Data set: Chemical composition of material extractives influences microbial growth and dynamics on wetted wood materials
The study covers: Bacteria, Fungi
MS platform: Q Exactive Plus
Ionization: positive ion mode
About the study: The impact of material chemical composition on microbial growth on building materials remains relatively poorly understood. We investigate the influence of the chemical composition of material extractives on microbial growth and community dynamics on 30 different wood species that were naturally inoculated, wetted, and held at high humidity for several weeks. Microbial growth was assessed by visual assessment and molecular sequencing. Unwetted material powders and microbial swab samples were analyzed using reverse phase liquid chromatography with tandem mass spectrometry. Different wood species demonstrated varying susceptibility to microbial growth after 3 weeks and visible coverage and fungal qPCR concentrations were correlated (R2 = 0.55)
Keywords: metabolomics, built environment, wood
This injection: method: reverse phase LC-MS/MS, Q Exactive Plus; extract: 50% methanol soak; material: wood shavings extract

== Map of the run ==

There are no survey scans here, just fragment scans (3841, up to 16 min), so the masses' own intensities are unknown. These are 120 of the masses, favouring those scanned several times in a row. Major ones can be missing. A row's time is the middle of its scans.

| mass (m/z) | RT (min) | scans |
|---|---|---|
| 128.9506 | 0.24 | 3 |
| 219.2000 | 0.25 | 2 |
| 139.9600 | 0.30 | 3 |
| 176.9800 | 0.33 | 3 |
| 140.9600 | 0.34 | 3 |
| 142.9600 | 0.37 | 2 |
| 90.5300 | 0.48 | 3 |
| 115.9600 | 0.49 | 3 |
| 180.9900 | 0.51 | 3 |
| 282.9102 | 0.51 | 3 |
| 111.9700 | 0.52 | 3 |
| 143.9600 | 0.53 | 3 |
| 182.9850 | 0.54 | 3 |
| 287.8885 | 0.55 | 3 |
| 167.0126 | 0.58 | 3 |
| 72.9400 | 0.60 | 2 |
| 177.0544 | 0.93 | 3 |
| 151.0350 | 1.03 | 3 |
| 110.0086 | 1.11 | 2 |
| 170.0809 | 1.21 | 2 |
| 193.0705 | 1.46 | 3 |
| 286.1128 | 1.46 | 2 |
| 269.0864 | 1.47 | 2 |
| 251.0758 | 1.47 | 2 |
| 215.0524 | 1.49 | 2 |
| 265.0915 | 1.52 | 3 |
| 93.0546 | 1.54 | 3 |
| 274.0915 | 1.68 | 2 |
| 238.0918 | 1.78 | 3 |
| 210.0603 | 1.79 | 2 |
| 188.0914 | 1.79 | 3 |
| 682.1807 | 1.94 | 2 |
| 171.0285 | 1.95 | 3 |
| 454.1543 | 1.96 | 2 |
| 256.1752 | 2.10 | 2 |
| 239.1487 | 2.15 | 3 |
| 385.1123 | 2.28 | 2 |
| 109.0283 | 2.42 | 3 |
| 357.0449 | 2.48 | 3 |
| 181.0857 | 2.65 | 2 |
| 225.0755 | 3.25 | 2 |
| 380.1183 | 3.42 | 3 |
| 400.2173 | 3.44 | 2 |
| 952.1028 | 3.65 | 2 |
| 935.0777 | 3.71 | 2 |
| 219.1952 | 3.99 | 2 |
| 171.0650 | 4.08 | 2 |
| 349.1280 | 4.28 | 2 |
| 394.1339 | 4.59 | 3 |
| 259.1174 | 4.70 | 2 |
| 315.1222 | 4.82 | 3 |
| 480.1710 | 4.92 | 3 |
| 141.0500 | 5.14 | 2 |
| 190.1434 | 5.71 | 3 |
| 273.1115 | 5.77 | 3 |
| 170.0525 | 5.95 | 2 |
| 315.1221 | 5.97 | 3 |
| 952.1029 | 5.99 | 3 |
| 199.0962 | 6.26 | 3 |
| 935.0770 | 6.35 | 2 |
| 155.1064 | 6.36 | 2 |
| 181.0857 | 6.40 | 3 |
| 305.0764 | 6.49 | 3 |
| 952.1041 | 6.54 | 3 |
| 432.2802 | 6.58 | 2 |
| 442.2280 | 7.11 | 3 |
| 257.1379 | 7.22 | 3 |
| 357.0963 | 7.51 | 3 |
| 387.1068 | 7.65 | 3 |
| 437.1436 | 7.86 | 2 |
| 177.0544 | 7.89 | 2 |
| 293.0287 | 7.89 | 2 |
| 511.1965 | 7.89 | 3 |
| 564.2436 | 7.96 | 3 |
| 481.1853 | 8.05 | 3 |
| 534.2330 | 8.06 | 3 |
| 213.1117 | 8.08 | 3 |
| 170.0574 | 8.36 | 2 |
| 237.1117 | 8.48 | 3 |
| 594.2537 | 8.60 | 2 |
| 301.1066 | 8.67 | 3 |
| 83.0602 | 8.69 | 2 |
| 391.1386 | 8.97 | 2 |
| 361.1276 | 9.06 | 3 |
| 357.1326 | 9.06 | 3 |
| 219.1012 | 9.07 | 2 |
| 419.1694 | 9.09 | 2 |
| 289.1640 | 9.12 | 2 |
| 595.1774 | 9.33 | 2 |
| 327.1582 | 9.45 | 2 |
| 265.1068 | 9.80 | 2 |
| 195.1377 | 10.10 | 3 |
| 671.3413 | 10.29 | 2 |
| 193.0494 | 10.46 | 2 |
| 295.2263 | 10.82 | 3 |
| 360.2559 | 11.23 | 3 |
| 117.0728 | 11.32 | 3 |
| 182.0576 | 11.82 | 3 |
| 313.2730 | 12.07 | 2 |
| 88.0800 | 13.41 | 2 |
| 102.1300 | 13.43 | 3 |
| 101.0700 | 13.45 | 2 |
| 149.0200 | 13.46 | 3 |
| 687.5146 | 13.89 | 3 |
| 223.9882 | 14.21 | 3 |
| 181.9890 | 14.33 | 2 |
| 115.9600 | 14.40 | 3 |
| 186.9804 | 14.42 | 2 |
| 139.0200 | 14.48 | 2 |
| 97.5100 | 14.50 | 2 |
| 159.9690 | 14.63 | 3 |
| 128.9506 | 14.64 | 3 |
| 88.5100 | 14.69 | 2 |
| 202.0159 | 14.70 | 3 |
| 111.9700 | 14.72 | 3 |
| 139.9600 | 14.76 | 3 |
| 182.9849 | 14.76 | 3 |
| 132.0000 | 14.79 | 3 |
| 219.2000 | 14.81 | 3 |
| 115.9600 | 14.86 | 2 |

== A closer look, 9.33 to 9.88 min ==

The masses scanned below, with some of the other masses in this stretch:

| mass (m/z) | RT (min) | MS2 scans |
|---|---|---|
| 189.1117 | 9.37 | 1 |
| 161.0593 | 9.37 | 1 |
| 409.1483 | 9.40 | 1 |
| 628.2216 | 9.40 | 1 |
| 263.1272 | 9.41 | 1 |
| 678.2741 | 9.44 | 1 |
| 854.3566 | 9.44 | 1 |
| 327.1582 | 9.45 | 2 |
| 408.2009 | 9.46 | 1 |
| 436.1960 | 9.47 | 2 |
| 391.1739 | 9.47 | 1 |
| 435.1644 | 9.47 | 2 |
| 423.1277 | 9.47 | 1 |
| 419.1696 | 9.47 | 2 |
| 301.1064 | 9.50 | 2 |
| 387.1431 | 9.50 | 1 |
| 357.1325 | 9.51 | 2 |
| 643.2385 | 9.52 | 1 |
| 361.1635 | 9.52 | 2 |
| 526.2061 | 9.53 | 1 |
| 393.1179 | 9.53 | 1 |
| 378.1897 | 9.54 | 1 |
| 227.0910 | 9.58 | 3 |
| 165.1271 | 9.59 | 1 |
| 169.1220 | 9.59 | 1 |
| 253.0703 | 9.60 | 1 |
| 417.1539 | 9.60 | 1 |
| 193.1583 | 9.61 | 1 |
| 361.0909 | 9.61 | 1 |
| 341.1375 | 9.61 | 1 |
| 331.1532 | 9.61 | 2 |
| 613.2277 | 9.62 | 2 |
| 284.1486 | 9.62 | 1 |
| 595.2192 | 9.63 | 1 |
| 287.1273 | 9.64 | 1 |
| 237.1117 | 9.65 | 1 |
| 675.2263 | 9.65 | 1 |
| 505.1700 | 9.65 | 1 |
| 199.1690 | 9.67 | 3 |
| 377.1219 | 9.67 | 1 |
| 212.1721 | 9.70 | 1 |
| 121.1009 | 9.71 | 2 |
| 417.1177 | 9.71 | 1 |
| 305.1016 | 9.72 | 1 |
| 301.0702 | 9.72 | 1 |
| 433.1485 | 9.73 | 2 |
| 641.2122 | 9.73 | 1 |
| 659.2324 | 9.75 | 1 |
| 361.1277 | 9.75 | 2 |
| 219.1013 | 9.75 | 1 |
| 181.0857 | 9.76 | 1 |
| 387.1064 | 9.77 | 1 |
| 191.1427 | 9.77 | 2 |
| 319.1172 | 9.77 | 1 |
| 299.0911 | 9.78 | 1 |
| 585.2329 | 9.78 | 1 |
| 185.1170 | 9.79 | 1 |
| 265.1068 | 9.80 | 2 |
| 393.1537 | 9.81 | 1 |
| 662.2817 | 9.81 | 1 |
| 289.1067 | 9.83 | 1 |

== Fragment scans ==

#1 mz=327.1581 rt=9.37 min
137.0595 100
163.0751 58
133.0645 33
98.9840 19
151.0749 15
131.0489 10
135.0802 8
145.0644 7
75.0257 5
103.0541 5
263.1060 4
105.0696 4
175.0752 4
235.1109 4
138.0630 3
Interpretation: Ion formula C20H23O4+; adduct and structure open. Confidence 1.00.
Peaks: 263.1060 = C18H15O2+ | 163.0751 = C10H11O2+ (C10H12O2 lost) | 151.0749 = C9H11O2+ (C11H12O2 lost) | 145.0644 = C10H9O+ (C10H14O3 lost) | 137.0595 = C8H9O2+ (C12H14O2 lost) | 135.0802 = C9H11O+ (C11H12O3 lost) | 133.0645 = C9H9O+ (C11H14O3 lost) | 131.0489 = C9H7O+ (C11H16O3 lost) | 103.0541 = C8H7+

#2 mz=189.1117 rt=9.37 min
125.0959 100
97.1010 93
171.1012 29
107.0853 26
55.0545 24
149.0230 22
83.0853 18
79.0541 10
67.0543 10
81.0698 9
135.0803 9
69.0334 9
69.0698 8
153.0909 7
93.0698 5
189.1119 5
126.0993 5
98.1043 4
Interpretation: C9H16O4, seen as [M+H]+. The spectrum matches Azelaic acid, C(=O)(O)CCCCCCCC(=O)O (MSI level 2). Shorthand FA 9:1;O2.
Peaks: 189.1119 = C9H17O4+ precursor | 171.1012 = C9H15O3+ (H2O lost) | 153.0909 = C9H13O2+ (2 H2O lost) | 135.0803 = C9H11O+ (3 H2O lost) | 125.0959 = C8H13O+ (CH2O2 + H2O lost) | 107.0853 = C8H11+ | 97.1010 = C7H13+ (C2H4O4 lost) | 93.0698 = C7H9+ | 83.0853 = C6H11+ (C3H6O4 lost) | 81.0698 = C6H9+ (C3H8O4 lost) | 79.0541 = C6H7+ | 69.0698 = C5H9+ (C4H8O4 lost) | 69.0334 = C4H5O+ (C5H12O3 lost) | 67.0543 = C5H7+ (C4H10O4 lost) | 55.0545 = C4H7+ (C5H10O4 lost)

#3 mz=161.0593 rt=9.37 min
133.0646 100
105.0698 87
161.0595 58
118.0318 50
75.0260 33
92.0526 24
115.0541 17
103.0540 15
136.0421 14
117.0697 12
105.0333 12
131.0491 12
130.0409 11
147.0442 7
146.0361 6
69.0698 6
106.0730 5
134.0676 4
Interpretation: Ion formula C10H9O2+; adduct and structure open. Confidence 1.00.
Peaks: 161.0595 = C10H9O2+ precursor | 147.0442 = C9H7O2+ (CH2 lost) | 133.0646 = C9H9O+ (CO lost) | 131.0491 = C9H7O+ (CH2O lost) | 130.0409 = C9H6O+• | 117.0697 = C9H9+ (CO2 lost) | 115.0541 = C9H7+ (CH2O2 lost) | 105.0698 = C8H9+ (C2O2 lost) | 105.0333 = C7H5O+ (C3H4O lost) | 103.0540 = C8H7+ (C2H2O2 lost)

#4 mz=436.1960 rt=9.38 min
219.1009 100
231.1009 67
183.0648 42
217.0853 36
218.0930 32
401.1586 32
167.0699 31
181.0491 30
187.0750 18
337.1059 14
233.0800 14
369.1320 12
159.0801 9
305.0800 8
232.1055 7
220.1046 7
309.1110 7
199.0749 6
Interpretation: C22H30NO8+; most likely C22H26O8 as [M+NH4]+. No structure assigned. Confidence 1.00.
Peaks: 401.1586 = C22H25O7+ (H2O + NH3 lost) | 369.1320 = C21H21O6+ | 337.1059 = C20H17O5+ | 309.1110 = C19H17O4+ | 305.0800 = C19H13O4+ | 233.0800 = C13H13O4+ | 231.1009 = C14H15O3+ | 219.1009 = C13H15O3+ | 218.0930 = C13H14O3+• | 217.0853 = C13H13O3+ | 199.0749 = C13H11O2+ | 187.0750 = C12H11O2+ | 183.0648 = C9H11O4+ | 181.0491 = C9H9O4+ | 167.0699 = C9H11O3+ | 159.0801 = C11H11O+

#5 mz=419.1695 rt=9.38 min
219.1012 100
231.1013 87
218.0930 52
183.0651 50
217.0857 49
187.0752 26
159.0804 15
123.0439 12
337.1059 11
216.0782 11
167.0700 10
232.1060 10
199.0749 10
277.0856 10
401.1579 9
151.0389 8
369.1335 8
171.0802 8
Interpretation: Elutes with scan 4, and together they fit one molecule, C22H26O8, as [M+NH4]+ there and [M+H]+ here. So this ion is probably C22H27O8+.
Peaks: 401.1579 = C22H25O7+ (H2O lost) | 369.1335 = C21H21O6+ | 337.1059 = C20H17O5+ | 231.1013 = C14H15O3+ (C8H12O5 lost) | 219.1012 = C13H15O3+ | 218.0930 = C13H14O3+• | 217.0857 = C13H13O3+ | 216.0782 = C13H12O3+• | 199.0749 = C13H11O2+ | 187.0752 = C12H11O2+ | 183.0651 = C9H11O4+ | 171.0802 = C12H11O+ | 167.0700 = C9H11O3+ | 159.0804 = C11H11O+ | 151.0389 = C8H7O3+ | 123.0439 = C7H7O2+

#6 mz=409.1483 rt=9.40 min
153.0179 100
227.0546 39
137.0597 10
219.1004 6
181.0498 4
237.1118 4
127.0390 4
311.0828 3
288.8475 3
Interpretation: C20H25O9+; most likely C20H24O9 as [M+H]+. No structure assigned. Confidence 0.97.
Peaks: 227.0546 = C10H11O6+ (C10H14O3 lost) | 219.1004 = C13H15O3+ (C7H10O6 lost) | 181.0498 = C9H9O4+ | 153.0179 = C7H5O4+ | 137.0597 = C8H9O2+
Chance of each structure for C20H24O9 [M+H]+: COc1cc(CCCO)ccc1OC(CO)COC(=O)c1cc(O)c(O)c(O)c1 (in silico) (0.10) | something else (0.90)

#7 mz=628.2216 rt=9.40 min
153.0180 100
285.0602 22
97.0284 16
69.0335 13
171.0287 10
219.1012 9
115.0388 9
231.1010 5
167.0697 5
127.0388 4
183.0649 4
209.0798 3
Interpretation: C28H38NO15+; most likely C28H34O15 as [M+NH4]+. No structure assigned. Confidence 0.99.
Peaks: 285.0602 = C12H13O8+ | 231.1010 = C14H15O3+ | 219.1012 = C13H15O3+ | 171.0287 = C7H7O5+ | 167.0697 = C9H11O3+ | 153.0180 = C7H5O4+ | 127.0388 = C6H7O3+ | 115.0388 = C5H7O3+ | 97.0284 = C5H5O2+ | 69.0335 = C4H5O+

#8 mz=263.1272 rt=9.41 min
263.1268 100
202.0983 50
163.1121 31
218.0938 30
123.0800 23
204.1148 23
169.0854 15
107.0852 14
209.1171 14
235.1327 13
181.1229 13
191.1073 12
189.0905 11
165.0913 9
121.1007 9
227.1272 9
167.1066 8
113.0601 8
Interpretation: Ion formula C15H19O4+; adduct and structure open. Confidence 0.97.
Peaks: 263.1268 = C15H19O4+ precursor | 235.1327 = C14H19O3+ (CO lost) | 218.0938 = C13H14O3+• | 209.1171 = C12H17O3+ (C3H2O lost) | 204.1148 = C13H16O2+• | 202.0983 = C13H14O2+• | 191.1073 = C12H15O2+ (C3H4O2 lost) | 189.0905 = C12H13O2+ (C3H6O2 lost) | 181.1229 = C11H17O2+ (C4H2O2 lost) | 169.0854 = C9H13O3+ (C6H6O lost) | 167.1066 = C10H15O2+ (C5H4O2 lost) | 165.0913 = C10H13O2+ (C5H6O2 lost) | 163.1121 = C11H15O+ (C4H4O3 lost) | 123.0800 = C8H11O+ (C7H8O3 lost) | 121.1007 = C9H13+ (C6H6O4 lost) | 113.0601 = C6H9O2+ (C9H10O2 lost) | 107.0852 = C8H11+ (C7H8O4 lost)
Chance of each structure for C15H18O4 [M+H]+: COc1cc2c(cc1OC)C1(CCCC1)C(=O)OC2 (0.15) | COc1cc2c(cc1OC)C1(C)CCC(=O)C(C2)O1 (0.04) | something else (0.81)

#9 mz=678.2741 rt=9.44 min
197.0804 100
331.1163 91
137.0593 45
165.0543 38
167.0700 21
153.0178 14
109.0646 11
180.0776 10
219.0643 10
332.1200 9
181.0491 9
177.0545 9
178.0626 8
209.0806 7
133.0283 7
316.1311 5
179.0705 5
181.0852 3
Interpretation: C33H44NO14+; most likely C33H40O14 as [M+NH4]+. No structure assigned. Confidence 0.96.
Peaks: 331.1163 = C18H19O6+ | 316.1311 = C21H18NO2+ | 219.0643 = C12H11O4+ | 209.0806 = C11H13O4+ | 197.0804 = C10H13O4+ | 181.0491 = C9H9O4+ | 179.0705 = C10H11O3+ | 177.0545 = C10H9O3+ | 167.0700 = C9H11O3+ | 165.0543 = C9H9O3+ | 153.0178 = C7H5O4+ | 137.0593 = C8H9O2+ | 133.0283 = C8H5O2+ | 109.0646 = C7H9O+

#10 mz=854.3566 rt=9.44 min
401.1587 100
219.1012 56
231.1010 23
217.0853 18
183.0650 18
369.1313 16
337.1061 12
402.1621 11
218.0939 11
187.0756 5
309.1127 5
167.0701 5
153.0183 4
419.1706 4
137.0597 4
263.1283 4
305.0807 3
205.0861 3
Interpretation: Comes out with scan 4, and the two masses fit one molecule, C22H26O8, as [M+NH4]+ there and [2M+NH4]+ here. That would make the ion C44H56NO16+.
Peaks: 419.1706 = C22H27O8+ | 401.1587 = C22H25O7+ | 369.1313 = C21H21O6+ | 337.1061 = C20H17O5+ | 309.1127 = C19H17O4+ | 231.1010 = C14H15O3+ | 219.1012 = C13H15O3+ | 218.0939 = C13H14O3+• | 217.0853 = C13H13O3+ | 187.0756 = C12H11O2+ | 183.0650 = C9H11O4+ | 167.0701 = C9H11O3+ | 153.0183 = C7H5O4+ | 137.0597 = C8H9O2+

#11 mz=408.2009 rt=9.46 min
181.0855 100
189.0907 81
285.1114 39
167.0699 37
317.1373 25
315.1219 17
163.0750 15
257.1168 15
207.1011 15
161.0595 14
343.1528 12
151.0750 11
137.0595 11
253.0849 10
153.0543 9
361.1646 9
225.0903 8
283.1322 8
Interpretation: C21H30NO7+; most likely C21H26O7 as [M+NH4]+. No structure assigned. Confidence 0.97.
Peaks: 361.1646 = C20H25O6+ (CH5NO lost) | 343.1528 = C20H23O5+ | 317.1373 = C18H21O5+ (C3H9NO2 lost) | 315.1219 = C18H19O5+ | 283.1322 = C18H19O3+ | 257.1168 = C16H17O3+ (C5H13NO4 lost) | 207.1011 = C12H15O3+ | 189.0907 = C12H13O2+ | 181.0855 = C10H13O3+ | 167.0699 = C9H11O3+ | 163.0750 = C10H11O2+ | 161.0595 = C10H9O2+ | 153.0543 = C8H9O3+ | 151.0750 = C9H11O2+ | 137.0595 = C8H9O2+

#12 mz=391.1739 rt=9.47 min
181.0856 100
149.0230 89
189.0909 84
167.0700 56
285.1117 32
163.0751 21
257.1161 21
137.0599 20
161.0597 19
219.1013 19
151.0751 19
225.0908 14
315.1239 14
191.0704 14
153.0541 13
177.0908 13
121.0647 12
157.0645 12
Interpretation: Comes out with scan 11, and together they fit one molecule, C21H26O7, as [M+NH4]+ there and [M+H]+ here. So this ion is probably C21H27O7+.
Peaks: 315.1239 = C18H19O5+ (C3H8O2 lost) | 285.1117 = C17H17O4+ (C4H10O3 lost) | 257.1161 = C16H17O3+ (C5H10O4 lost) | 225.0908 = C15H13O2+ (C6H14O5 lost) | 219.1013 = C13H15O3+ (C8H12O4 lost) | 191.0704 = C11H11O3+ | 189.0909 = C12H13O2+ | 181.0856 = C10H13O3+ | 177.0908 = C11H13O2+ | 167.0700 = C9H11O3+ | 163.0751 = C10H11O2+ | 161.0597 = C10H9O2+ | 157.0645 = C11H9O+ | 153.0541 = C8H9O3+ | 151.0751 = C9H11O2+ | 149.0230 = C8H5O3+ | 137.0599 = C8H9O2+ | 121.0647 = C8H9O+

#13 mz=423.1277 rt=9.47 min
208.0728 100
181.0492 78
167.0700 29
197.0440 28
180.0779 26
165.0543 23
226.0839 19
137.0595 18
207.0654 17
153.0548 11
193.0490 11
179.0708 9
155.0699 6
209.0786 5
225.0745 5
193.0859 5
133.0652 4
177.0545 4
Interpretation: C20H23O10+; most likely C20H22O10 as [M+H]+. No structure assigned. Confidence 0.97.
Peaks: 226.0839 = C11H14O5+• | 225.0745 = C11H13O5+ (C9H10O5 lost) | 208.0728 = C11H12O4+• | 207.0654 = C11H11O4+ | 197.0440 = C9H9O5+ | 193.0859 = C11H13O3+ | 193.0490 = C10H9O4+ | 181.0492 = C9H9O4+ | 180.0779 = C10H12O3+• | 179.0708 = C10H11O3+ | 177.0545 = C10H9O3+ | 167.0700 = C9H11O3+ | 165.0543 = C9H9O3+ | 155.0699 = C8H11O3+ | 153.0548 = C8H9O3+ | 137.0595 = C8H9O2+ | 133.0652 = C9H9O+
Chance of each structure for C20H22O10 [M+H]+: COc1cc(C(=O)C(CO)Oc2c(OC)cc(C(=O)O)cc2OC)cc(OC)c1O (0.47) | something else (0.53)

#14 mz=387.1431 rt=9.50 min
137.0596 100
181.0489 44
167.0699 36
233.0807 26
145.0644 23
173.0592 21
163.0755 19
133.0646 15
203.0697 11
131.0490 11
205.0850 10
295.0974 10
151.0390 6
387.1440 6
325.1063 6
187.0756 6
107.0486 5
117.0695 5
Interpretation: Ion formula C21H23O7+; adduct and structure open. Confidence 1.00.
Peaks: 387.1440 = C21H23O7+ precursor | 325.1063 = C19H17O5+ (C2H6O2 lost) | 295.0974 = C18H15O4+ (C3H8O3 lost) | 233.0807 = C13H13O4+ (C8H10O3 lost) | 205.0850 = C12H13O3+ (C9H10O4 lost) | 203.0697 = C12H11O3+ (C9H12O4 lost) | 187.0756 = C12H11O2+ | 181.0489 = C9H9O4+ | 173.0592 = C11H9O2+ | 167.0699 = C9H11O3+ | 163.0755 = C10H11O2+ | 151.0390 = C8H7O3+ | 145.0644 = C10H9O+ | 137.0596 = C8H9O2+ | 133.0646 = C9H9O+ | 131.0490 = C9H7O+ | 117.0695 = C9H9+ | 107.0486 = C7H7O+

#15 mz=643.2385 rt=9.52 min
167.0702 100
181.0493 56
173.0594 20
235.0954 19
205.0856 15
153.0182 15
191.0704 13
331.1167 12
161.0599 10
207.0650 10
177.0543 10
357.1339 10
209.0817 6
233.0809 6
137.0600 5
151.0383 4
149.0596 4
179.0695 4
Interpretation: Ion formula C33H39O13+; adduct and structure open. Confidence 1.00.
Peaks: 357.1339 = C20H21O6+ | 331.1167 = C18H19O6+ | 235.0954 = C13H15O4+ | 233.0809 = C13H13O4+ | 209.0817 = C11H13O4+ | 207.0650 = C11H11O4+ | 205.0856 = C12H13O3+ | 191.0704 = C11H11O3+ | 181.0493 = C9H9O4+ | 177.0543 = C10H9O3+ | 173.0594 = C11H9O2+ | 167.0702 = C9H11O3+ | 161.0599 = C10H9O2+ | 153.0182 = C7H5O4+ | 151.0383 = C8H7O3+ | 137.0600 = C8H9O2+

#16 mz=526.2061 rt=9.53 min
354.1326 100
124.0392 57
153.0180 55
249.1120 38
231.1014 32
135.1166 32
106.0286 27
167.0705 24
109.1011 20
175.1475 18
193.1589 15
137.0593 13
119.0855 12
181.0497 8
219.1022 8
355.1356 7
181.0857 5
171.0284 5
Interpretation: C28H32NO9+; most likely C28H31NO9 as [M+H]+. No structure assigned. Confidence 0.96.
Peaks: 354.1326 = C20H20NO5+ (C8H12O4 lost) | 249.1120 = C14H17O4+ | 231.1014 = C14H15O3+ | 219.1022 = C13H15O3+ | 193.1589 = C13H21O+ | 181.0857 = C10H13O3+ | 181.0497 = C9H9O4+ | 175.1475 = C13H19+ | 171.0284 = C7H7O5+ | 167.0705 = C9H11O3+ | 153.0180 = C7H5O4+ | 137.0593 = C8H9O2+ | 135.1166 = C10H15+ | 124.0392 = C6H6NO2+ | 119.0855 = C9H11+ | 109.1011 = C8H13+ | 106.0286 = C6H4NO+

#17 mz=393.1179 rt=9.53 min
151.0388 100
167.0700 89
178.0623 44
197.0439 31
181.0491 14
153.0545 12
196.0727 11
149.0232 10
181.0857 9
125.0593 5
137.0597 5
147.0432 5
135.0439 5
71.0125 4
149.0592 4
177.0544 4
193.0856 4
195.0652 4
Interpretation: C19H21O9+; most likely C19H20O9 as [M+H]+. No structure assigned. Confidence 0.92.
Peaks: 197.0439 = C9H9O5+ (C10H12O4 lost) | 196.0727 = C10H12O4+• | 195.0652 = C10H11O4+ (C9H10O5 lost) | 193.0856 = C11H13O3+ | 181.0857 = C10H13O3+ | 181.0491 = C9H9O4+ | 178.0623 = C10H10O3+• | 177.0544 = C10H9O3+ | 167.0700 = C9H11O3+ | 153.0545 = C8H9O3+ | 151.0388 = C8H7O3+ | 149.0592 = C9H9O2+ | 149.0232 = C8H5O3+ | 147.0432 = C9H7O2+ | 137.0597 = C8H9O2+ | 135.0439 = C8H7O2+ | 125.0593 = C7H9O2+ | 71.0125 = C3H3O2+

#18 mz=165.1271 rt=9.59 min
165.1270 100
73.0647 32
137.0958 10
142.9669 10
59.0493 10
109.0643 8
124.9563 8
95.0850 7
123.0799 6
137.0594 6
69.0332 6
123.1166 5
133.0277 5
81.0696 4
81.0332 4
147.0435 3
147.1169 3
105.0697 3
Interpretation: Ion formula C11H17O+; adduct and structure open. Confidence 1.00.
Peaks: 165.1270 = C11H17O+ precursor | 147.1169 = C11H15+ (H2O lost) | 137.0958 = C9H13O+ (C2H4 lost) | 123.1166 = C9H15+ (C2H2O lost) | 123.0799 = C8H11O+ (C3H6 lost) | 109.0643 = C7H9O+ (C4H8 lost) | 105.0697 = C8H9+ (C3H8O lost) | 95.0850 = C7H11+ (C4H6O lost) | 81.0696 = C6H9+ (C5H8O lost) | 81.0332 = C5H5O+ (C6H12 lost) | 73.0647 = C4H9O+ (C7H8 lost) | 69.0332 = C4H5O+ (C7H12 lost) | 59.0493 = C3H7O+ (C8H10 lost)

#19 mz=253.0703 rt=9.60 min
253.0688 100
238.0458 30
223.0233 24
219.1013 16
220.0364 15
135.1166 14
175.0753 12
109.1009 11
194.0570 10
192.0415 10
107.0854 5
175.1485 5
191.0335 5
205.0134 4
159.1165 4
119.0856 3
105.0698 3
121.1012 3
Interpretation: C12H13O6+; most likely C12H12O6 as [M+H]+. No structure assigned. Confidence 0.76.
Peaks: 253.0688 = C12H13O6+ precursor | 238.0458 = C11H10O6+• | 223.0233 = C10H7O6+ (C2H6 lost) | 220.0364 = C11H8O5+• | 194.0570 = C10H10O4+• | 192.0415 = C10H8O4+• | 191.0335 = C10H7O4+ (C2H6O2 lost) | 175.0753 = C11H11O2+ (CH2O4 lost) | 121.1012 = C9H13+ (C3O6 lost) | 119.0856 = C9H11+ (C3H2O6 lost) | 107.0854 = C8H11+ (C4H2O6 lost) | 105.0698 = C8H9+ (C4H4O6 lost)
Chance of each structure for C12H12O6 [M+H]+: 8-hydroxy-5,6,7-trimethoxychromen-2-one, COc1c(OC)c(O)c2oc(=O)ccc2c1OC (0.05) | 5-hydroxy-2,6,7-trimethoxychromen-4-one, COc1cc(=O)c2c(O)c(OC)c(OC)cc2o1 (0.04) | 4-hydroxy-5,7,8-trimethoxychromen-2-one, COc1cc(OC)c2c(O)cc(=O)oc2c1OC (0.03) | something else (0.88)

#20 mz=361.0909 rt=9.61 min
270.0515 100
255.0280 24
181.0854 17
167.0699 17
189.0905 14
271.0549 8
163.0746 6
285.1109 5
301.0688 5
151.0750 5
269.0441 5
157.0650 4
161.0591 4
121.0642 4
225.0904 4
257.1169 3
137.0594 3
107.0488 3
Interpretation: C18H17O8+; most likely C18H16O8 as [M+H]+. No structure assigned. Confidence 0.77.
Peaks: 301.0688 = C16H13O6+ (C2H4O2 lost) | 270.0515 = C15H10O5+• | 269.0441 = C15H9O5+ (C3H8O3 lost) | 189.0905 = C12H13O2+ (C6H4O6 lost) | 181.0854 = C10H13O3+ (C8H4O5 lost) | 167.0699 = C9H11O3+ (C9H6O5 lost) | 163.0746 = C10H11O2+ (C8H6O6 lost) | 151.0750 = C9H11O2+
Chance of each structure for C18H16O8 [M+H]+: 12-dimethoxypinselin, COC(=O)c1c(O)ccc2oc3cc(C(OC)OC)cc(O)c3c(=O)c12 (0.20) | COC(=O)c1cc(OC)c(O)cc1-c1c(C(=O)OC)ccc2c1OCO2 (0.05) | something else (0.75)

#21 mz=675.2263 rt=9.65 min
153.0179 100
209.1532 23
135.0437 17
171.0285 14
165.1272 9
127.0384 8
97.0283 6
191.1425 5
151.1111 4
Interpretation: Ion formula C33H39O15+; adduct and structure open. Confidence 0.94.
Peaks: 209.1532 = C13H21O2+ | 191.1425 = C13H19O+ | 171.0285 = C7H7O5+ | 165.1272 = C11H17O+ | 153.0179 = C7H5O4+ | 151.1111 = C10H15O+ | 135.0437 = C8H7O2+ | 127.0384 = C6H7O3+ | 97.0283 = C5H5O2+

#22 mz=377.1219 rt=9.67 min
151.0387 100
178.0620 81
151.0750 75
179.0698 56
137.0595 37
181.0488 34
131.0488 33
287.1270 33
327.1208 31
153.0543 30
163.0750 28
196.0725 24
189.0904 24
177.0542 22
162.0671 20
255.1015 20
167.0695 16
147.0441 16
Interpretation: C19H21O8+; most likely C19H20O8 as [M+H]+. No structure assigned. Confidence 0.85.
Peaks: 287.1270 = C17H19O4+ (C2H2O4 lost) | 255.1015 = C16H15O3+ (C3H6O5 lost) | 196.0725 = C10H12O4+• | 189.0904 = C12H13O2+ (C7H8O6 lost) | 181.0488 = C9H9O4+ (C10H12O4 lost) | 179.0698 = C10H11O3+ (C9H10O5 lost) | 178.0620 = C10H10O3+• | 177.0542 = C10H9O3+ | 167.0695 = C9H11O3+ | 163.0750 = C10H11O2+ | 162.0671 = C10H10O2+• | 153.0543 = C8H9O3+ | 151.0750 = C9H11O2+ | 151.0387 = C8H7O3+ | 147.0441 = C9H7O2+ | 137.0595 = C8H9O2+ | 131.0488 = C9H7O+

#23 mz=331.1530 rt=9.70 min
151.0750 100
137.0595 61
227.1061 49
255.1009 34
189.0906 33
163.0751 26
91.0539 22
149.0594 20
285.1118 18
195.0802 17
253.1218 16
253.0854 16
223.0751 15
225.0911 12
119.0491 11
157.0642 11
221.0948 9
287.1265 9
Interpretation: C19H23O5+; most likely C19H22O5 as [M+H]+. No structure assigned. Confidence 0.94.
Peaks: 287.1265 = C17H19O4+ (C2H4O lost) | 285.1118 = C17H17O4+ (C2H6O lost) | 255.1009 = C16H15O3+ (C3H8O2 lost) | 253.1218 = C17H17O2+ (C2H6O3 lost) | 253.0854 = C16H13O3+ | 227.1061 = C15H15O2+ (C4H8O3 lost) | 225.0911 = C15H13O2+ (C4H10O3 lost) | 221.0948 = C16H13O+ | 195.0802 = C14H11O+ (C5H12O4 lost) | 189.0906 = C12H13O2+ (C7H10O3 lost) | 163.0751 = C10H11O2+ (C9H12O3 lost) | 157.0642 = C11H9O+ (C8H14O4 lost) | 151.0750 = C9H11O2+ (C10H12O3 lost) | 149.0594 = C9H9O2+ (C10H14O3 lost) | 137.0595 = C8H9O2+ (C11H14O3 lost) | 119.0491 = C8H7O+ | 91.0539 = C7H7+

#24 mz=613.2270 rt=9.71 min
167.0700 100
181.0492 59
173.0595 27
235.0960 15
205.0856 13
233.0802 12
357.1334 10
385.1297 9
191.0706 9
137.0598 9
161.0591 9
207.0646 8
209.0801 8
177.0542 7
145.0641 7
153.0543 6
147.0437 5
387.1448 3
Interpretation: Best ion formula, uncertain: C32H37O12+. Confidence 0.82. Likely class: Furanoid lignans.
Peaks: 385.1297 = C21H21O7+ | 357.1334 = C20H21O6+ | 235.0960 = C13H15O4+ | 233.0802 = C13H13O4+ | 209.0801 = C11H13O4+ | 207.0646 = C11H11O4+ | 205.0856 = C12H13O3+ | 191.0706 = C11H11O3+ | 181.0492 = C9H9O4+ | 177.0542 = C10H9O3+ | 173.0595 = C11H9O2+ | 167.0700 = C9H11O3+ | 161.0591 = C10H9O2+ | 153.0543 = C8H9O3+ | 147.0437 = C9H7O2+ | 145.0641 = C10H9O+ | 137.0598 = C8H9O2+

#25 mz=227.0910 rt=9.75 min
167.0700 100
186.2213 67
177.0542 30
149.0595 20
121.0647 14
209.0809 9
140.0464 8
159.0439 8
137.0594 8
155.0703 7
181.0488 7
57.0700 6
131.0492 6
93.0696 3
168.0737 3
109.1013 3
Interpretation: C11H15O5+; most likely C11H14O5 as [M+H]+. No structure assigned. Confidence 0.97.
Peaks: 209.0809 = C11H13O4+ (H2O lost) | 181.0488 = C9H9O4+ (C2H6O lost) | 177.0542 = C10H9O3+ | 167.0700 = C9H11O3+ (C2H4O2 lost) | 159.0439 = C10H7O2+ | 155.0703 = C8H11O3+ (C3H4O2 lost) | 149.0595 = C9H9O2+ (C2H6O3 lost) | 137.0594 = C8H9O2+ (C3H6O3 lost) | 131.0492 = C9H7O+ | 121.0647 = C8H9O+ (C3H6O4 lost) | 57.0700 = C4H9+ (C7H6O5 lost)

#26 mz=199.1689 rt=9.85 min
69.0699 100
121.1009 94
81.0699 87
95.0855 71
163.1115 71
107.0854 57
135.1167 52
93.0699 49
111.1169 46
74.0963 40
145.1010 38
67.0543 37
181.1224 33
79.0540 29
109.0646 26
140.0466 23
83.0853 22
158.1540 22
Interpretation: Ion formula C12H23O2+; adduct and structure open. Confidence 1.00.
Peaks: 135.1167 = C10H15+ | 121.1009 = C9H13+ | 111.1169 = C8H15+ (C4H8O2 lost) | 109.0646 = C7H9O+ | 107.0854 = C8H11+ | 95.0855 = C7H11+ (C5H12O2 lost) | 93.0699 = C7H9+ | 83.0853 = C6H11+ (C6H12O2 lost) | 81.0699 = C6H9+ (C6H14O2 lost) | 79.0540 = C6H7+ | 69.0699 = C5H9+ (C7H14O2 lost) | 67.0543 = C5H7+ (C7H16O2 lost)

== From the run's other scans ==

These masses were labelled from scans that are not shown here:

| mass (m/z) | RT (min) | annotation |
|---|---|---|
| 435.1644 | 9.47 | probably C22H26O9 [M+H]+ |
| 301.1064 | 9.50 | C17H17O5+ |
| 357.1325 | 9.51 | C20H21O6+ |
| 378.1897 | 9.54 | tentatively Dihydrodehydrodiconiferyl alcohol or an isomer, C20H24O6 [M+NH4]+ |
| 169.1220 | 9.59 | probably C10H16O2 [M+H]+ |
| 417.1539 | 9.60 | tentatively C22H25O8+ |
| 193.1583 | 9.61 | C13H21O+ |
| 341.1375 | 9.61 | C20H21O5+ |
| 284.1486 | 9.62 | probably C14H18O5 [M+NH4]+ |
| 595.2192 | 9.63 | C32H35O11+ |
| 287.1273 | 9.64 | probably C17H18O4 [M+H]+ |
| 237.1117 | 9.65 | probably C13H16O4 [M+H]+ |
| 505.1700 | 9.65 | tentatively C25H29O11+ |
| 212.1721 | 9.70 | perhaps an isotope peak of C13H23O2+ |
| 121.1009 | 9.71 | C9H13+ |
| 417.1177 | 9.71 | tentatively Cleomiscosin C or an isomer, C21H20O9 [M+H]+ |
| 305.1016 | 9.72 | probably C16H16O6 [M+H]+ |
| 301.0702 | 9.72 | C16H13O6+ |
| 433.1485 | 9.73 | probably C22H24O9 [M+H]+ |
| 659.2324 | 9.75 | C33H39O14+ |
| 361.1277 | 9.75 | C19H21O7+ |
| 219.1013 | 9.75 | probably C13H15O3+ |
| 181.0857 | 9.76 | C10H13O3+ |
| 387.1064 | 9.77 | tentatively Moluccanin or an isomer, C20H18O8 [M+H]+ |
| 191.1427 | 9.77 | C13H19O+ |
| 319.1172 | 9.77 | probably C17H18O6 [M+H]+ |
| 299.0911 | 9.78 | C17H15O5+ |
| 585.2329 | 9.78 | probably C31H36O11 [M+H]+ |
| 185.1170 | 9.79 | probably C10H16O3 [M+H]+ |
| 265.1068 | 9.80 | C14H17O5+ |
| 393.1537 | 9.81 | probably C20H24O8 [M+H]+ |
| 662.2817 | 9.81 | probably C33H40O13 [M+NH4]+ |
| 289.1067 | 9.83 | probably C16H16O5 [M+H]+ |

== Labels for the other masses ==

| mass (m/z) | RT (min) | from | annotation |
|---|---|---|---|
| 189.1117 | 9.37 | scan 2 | putatively Azelaic acid, C9H16O4 [M+H]+ |
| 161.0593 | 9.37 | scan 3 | C10H9O2+ |
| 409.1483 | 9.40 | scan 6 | probably C20H24O9 [M+H]+ |
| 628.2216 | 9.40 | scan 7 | probably C28H34O15 [M+NH4]+ |
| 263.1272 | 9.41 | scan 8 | C15H19O4+ |
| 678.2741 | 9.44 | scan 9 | probably C33H40O14 [M+NH4]+ |
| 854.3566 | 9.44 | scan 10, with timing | probably [2M+NH4]+ of the molecule that gives 419.1696 (C22H26O8) |
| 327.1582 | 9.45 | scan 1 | C20H23O4+ |
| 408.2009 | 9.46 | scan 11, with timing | probably [M+NH4]+ of the molecule that gives 391.1739 (C21H26O7) |
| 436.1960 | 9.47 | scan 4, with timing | probably [M+NH4]+ of the molecule that gives 419.1696 (C22H26O8) |
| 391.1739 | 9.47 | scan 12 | probably C21H26O7 [M+H]+ |
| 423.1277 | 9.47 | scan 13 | probably C20H22O10 [M+H]+ |
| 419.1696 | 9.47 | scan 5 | probably C22H26O8 [M+H]+ |
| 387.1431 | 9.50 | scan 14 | C21H23O7+ |
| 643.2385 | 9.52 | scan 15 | C33H39O13+ |
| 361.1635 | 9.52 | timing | probably [M+H]+ of the molecule that gives 378.1897 (tentatively Dihydrodehydrodiconiferyl alcohol or an isomer) |
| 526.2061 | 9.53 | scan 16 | probably C28H31NO9 [M+H]+ |
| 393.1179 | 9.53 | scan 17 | probably C19H20O9 [M+H]+ |
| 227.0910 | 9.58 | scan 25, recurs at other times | probably C11H14O5 [M+H]+ (perhaps background, or a peak's tail) |
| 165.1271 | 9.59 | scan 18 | C11H17O+ |
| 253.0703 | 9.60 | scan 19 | probably C12H12O6 [M+H]+ |
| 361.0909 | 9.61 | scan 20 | probably C18H16O8 [M+H]+ |
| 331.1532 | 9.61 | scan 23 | probably C19H22O5 [M+H]+ |
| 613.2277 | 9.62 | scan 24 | tentatively C32H37O12+ |
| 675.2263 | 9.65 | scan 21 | C33H39O15+ |
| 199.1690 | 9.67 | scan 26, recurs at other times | C12H23O2+ (perhaps background, or a peak's tail) |
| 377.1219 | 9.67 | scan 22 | probably C19H20O8 [M+H]+ |
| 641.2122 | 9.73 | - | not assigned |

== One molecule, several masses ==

- At 9.47 min, 2 masses probably come from one molecule, C21H26O7: 391.1739 [M+H]+ and 408.2009 [M+NH4]+.
- At 9.47 min, 3 masses probably come from one molecule, C22H26O8: 419.1696 [M+H]+, 436.1960 [M+NH4]+ and 854.3566 [2M+NH4]+.
- At 9.54 min, 2 masses probably come from one molecule, tentatively Dihydrodehydrodiconiferyl alcohol or an isomer (C20H24O6): 378.1897 [M+NH4]+ and 361.1635 [M+H]+.